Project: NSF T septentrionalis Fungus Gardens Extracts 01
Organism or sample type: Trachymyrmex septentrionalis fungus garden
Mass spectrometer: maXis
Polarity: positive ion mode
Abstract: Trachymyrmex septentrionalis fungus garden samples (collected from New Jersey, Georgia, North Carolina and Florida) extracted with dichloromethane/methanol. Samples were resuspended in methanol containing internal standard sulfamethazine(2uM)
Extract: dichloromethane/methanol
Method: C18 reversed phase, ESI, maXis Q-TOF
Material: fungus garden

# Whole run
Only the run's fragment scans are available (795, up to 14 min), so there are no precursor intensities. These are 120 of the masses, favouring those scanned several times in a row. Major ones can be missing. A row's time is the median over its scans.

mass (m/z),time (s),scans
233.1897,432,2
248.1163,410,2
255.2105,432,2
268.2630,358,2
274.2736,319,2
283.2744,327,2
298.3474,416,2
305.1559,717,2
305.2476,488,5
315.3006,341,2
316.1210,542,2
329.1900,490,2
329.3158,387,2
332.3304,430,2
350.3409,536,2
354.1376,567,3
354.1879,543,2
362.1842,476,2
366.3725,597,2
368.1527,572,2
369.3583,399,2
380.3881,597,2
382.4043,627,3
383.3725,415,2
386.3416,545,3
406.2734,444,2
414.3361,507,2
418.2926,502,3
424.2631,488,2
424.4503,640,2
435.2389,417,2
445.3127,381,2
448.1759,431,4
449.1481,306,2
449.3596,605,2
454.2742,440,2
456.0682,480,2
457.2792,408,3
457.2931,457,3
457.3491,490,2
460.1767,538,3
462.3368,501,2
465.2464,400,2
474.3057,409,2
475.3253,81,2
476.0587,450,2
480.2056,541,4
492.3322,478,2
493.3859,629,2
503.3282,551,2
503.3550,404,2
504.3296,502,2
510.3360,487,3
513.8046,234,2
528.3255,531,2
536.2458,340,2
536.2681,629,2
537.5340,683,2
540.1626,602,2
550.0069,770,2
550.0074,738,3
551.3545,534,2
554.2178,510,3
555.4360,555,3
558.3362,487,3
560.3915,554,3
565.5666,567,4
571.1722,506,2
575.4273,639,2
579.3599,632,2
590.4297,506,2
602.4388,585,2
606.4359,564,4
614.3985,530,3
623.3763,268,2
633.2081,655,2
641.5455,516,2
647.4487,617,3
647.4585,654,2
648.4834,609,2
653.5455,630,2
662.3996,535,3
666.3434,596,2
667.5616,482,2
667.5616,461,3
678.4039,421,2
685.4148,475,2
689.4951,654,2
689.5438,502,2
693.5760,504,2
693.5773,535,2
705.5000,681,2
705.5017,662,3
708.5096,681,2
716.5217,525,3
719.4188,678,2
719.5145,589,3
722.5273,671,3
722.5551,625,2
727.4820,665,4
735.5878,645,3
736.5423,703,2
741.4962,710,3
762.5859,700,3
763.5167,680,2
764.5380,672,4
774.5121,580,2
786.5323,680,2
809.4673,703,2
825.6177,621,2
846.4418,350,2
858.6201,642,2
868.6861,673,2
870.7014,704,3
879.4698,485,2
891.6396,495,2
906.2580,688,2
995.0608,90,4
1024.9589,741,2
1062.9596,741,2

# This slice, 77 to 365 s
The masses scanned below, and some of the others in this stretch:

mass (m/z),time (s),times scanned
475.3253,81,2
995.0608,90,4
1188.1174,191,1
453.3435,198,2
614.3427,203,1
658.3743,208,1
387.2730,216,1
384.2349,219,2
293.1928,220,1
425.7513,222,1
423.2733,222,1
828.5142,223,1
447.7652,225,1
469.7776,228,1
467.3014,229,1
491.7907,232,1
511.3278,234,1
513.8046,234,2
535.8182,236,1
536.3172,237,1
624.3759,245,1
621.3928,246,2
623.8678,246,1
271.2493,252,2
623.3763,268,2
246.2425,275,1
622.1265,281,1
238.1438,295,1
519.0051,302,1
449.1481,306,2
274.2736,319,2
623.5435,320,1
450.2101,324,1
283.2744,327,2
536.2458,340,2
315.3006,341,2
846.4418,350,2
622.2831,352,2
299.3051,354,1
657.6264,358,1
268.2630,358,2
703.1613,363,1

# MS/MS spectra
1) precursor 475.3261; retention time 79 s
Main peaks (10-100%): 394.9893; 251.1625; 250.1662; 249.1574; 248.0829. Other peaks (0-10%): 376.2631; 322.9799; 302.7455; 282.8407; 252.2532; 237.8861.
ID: Best ion formula, uncertain: C24H44N4NaO4+. This ion alone may not settle the call.
Annotated peaks:
249.1574 = C12H22N2NaO2+

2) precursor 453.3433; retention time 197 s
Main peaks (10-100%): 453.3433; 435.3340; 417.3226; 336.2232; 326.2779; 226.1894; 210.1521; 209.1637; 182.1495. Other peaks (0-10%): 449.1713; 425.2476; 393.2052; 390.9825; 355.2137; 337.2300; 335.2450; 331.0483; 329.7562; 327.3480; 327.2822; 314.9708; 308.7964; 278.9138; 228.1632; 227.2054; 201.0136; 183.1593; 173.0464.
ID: Composition C24H45N4O4+; not identified further. A better scan would help confirm this.

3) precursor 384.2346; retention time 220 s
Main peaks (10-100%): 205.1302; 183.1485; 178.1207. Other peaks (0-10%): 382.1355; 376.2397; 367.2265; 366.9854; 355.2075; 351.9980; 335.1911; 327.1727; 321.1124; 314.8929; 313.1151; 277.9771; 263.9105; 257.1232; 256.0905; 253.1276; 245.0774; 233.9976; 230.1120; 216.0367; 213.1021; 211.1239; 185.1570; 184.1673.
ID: Unassigned.

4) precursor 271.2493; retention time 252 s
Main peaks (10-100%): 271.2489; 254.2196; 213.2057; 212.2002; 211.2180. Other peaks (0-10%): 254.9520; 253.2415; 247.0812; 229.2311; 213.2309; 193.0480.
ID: Candidate ion formulas, none certain: C14H31N4O+ 0.67. The first would be C14H30N4O as [M+H]+.

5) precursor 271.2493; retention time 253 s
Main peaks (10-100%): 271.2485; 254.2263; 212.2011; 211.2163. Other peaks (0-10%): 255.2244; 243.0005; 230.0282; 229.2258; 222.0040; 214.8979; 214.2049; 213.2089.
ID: Likely formula C14H30N4O ([M+H]+, ion C14H31N4O+).
Annotated peaks:
211.2163 = C13H27N2+ (loss of CH4N2O)
212.2011 = C13H26NO+ (loss of CH5N3)
271.2485 = C14H31N4O+ precursor

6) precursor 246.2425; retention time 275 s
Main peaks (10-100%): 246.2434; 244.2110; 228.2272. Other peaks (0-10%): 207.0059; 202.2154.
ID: Composition C14H32NO2+; not identified further. A better scan would help confirm this.

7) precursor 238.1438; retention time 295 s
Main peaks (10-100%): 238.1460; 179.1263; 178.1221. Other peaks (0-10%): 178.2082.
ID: Likely formula C13H19NO3 ([M+H]+, ion C13H20NO3+).
Annotated peaks:
178.1221 = C11H16NO+ (loss of C2H4O2)
238.1460 = C13H20NO3+ precursor

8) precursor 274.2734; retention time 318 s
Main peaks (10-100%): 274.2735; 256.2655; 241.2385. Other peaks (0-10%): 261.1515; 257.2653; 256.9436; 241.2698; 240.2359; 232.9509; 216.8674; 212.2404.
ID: Best ion formula, uncertain: C16H36NO2+.

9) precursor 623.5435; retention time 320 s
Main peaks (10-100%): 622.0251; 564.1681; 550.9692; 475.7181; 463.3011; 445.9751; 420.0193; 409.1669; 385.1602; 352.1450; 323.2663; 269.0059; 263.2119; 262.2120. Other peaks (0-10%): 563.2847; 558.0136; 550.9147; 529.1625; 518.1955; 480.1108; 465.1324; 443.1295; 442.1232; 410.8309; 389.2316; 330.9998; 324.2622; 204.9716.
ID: Best ion formula, uncertain: C34H72N4NaO4+. This ion alone may not settle the call.

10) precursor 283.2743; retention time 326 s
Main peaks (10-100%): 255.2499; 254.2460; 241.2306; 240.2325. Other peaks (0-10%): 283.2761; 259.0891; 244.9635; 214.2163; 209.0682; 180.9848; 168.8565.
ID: Best ion formula, uncertain: C17H35N2O+. A better scan would help confirm this.

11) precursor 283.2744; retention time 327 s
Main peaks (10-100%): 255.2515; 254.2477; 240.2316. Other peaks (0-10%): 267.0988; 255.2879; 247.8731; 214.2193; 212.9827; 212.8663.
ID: Likely formula C17H34N2O ([M+H]+, ion C17H35N2O+). A better scan would help confirm this.
Annotated peaks:
240.2316 = C15H30NO+ (loss of C2H5N)
254.2477 = C16H32NO+ (loss of CH3N)

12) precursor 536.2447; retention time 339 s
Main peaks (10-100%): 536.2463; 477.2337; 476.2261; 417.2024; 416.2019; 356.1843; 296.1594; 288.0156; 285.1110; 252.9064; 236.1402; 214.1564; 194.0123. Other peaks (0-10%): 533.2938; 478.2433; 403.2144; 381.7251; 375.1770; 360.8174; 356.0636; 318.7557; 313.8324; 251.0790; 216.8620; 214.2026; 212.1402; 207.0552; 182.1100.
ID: Best ion formula, uncertain: C25H39NNaO10+. A better scan would help confirm this.
Annotated peaks:
212.1402 = C13H19NNa+
214.1564 = C13H21NNa+
236.1402 = C15H19NNa+
285.1110 = C17H17O4+
356.1843 = C19H27NNaO4+
375.1770 = C19H28NaO6+
476.2261 = C23H35NNaO8+ (loss of C2H4O2)
478.2433 = C25H36NO8+
536.2463 = C25H39NNaO10+ precursor

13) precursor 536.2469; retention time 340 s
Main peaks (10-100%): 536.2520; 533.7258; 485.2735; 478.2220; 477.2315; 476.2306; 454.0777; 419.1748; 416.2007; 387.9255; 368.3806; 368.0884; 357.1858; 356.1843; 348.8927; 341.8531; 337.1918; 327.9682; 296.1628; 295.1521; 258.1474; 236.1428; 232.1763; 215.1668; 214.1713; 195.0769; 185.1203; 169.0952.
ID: Best ion formula, uncertain: C25H39NNaO10+. A better scan would help confirm this.

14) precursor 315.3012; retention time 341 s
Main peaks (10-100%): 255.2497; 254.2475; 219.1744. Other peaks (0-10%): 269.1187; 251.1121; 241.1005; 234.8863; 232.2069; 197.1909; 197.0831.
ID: Best ion formula, uncertain: C18H39N2O2+. A better scan would help confirm this.
Annotated peaks:
254.2475 = C16H32NO+ (loss of C2H7NO)

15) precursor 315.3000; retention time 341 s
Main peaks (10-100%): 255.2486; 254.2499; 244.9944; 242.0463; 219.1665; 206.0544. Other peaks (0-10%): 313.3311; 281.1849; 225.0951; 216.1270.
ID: Best ion formula, uncertain: C18H39N2O2+. A better scan would help confirm this.

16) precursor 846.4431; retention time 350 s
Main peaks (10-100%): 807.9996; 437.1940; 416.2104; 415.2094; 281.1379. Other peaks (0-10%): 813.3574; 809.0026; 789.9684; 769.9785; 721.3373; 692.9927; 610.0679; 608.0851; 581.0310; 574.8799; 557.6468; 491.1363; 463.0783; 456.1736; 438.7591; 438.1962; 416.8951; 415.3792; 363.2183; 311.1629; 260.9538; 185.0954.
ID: Best ion formula, uncertain: C48H64NO12+. This ion alone may not settle the call.
Annotated peaks:
281.1379 = C15H21O5+
415.2094 = C24H31O6+
437.1940 = C26H29O6+

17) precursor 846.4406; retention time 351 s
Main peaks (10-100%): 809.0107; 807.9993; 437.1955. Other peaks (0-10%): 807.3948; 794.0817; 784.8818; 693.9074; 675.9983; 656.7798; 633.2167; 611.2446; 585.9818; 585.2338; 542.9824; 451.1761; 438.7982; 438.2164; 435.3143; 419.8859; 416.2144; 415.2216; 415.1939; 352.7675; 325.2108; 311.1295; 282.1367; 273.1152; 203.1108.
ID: Best ion formula, uncertain: C48H64NO12+. This ion alone may not settle the call. Some main peaks are unassigned, so the spectrum may be mixed.

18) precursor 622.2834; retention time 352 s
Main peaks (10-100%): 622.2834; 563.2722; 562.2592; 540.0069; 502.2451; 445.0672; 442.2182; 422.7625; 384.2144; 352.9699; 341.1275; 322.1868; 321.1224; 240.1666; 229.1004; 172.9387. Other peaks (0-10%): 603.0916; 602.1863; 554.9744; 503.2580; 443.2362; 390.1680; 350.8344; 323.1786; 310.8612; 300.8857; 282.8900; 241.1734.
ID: Best ion formula, uncertain: C29H45NNaO12+.

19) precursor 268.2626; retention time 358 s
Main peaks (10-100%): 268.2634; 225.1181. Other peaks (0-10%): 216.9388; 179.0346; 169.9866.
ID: Best ion formula, uncertain: C17H34NO+. May be an in-source fragment.

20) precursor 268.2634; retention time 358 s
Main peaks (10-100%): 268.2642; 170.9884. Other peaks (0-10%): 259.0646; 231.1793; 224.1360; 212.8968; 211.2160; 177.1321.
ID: Best ion formula, uncertain: C17H34NO+. May be an in-source fragment.

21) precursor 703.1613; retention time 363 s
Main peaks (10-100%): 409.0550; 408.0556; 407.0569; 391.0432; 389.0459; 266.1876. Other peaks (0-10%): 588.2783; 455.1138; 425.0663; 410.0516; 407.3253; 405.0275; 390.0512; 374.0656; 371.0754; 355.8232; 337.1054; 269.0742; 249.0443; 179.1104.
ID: Formula only (level 4): ion C28H32FN2O18+; adduct uncertain.
Annotated peaks:
391.0432 = C13H12FN2O11+
410.0516 = C17H13FNO10+

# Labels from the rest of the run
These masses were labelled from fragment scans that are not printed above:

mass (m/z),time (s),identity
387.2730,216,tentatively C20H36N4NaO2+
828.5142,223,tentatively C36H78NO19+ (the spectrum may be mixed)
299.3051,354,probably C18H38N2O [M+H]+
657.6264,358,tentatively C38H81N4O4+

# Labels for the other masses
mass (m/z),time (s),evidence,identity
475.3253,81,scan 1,tentatively C24H44N4NaO4+
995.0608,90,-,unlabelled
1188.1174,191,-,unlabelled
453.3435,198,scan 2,probably C24H45N4O4+
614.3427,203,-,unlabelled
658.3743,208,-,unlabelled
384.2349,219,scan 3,unlabelled
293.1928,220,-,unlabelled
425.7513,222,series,"probably a PEG-type polymer or detergent, one of a series with steps of C2H4O"
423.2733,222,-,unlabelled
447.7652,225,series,"probably a PEG-type polymer or detergent, one of a series with steps of C2H4O"
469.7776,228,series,"probably a PEG-type polymer or detergent, one of a series with steps of C2H4O"
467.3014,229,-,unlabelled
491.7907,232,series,"probably a PEG-type polymer or detergent, one of a series with steps of C2H4O"
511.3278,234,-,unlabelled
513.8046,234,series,"probably a PEG-type polymer or detergent, one of a series with steps of C2H4O"
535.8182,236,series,"probably a PEG-type polymer or detergent, one of a series with steps of C2H4O"
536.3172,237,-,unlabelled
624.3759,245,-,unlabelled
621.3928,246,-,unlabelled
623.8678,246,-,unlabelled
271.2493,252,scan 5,probably C14H30N4O [M+H]+
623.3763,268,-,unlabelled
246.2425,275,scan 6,probably C14H32NO2+
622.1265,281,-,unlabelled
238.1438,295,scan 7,probably C13H19NO3 [M+H]+
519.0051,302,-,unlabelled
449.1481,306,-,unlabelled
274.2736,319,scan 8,tentatively C16H36NO2+
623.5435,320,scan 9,tentatively C34H72N4NaO4+
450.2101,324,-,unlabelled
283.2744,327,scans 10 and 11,probably C17H34N2O [M+H]+
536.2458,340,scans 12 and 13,tentatively C25H39NNaO10+
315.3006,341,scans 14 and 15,tentatively C18H39N2O2+
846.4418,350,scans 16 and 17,tentatively C48H64NO12+
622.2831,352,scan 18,tentatively C29H45NNaO12+
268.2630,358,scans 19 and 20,tentatively C17H34NO+
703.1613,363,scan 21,C28H32FN2O18+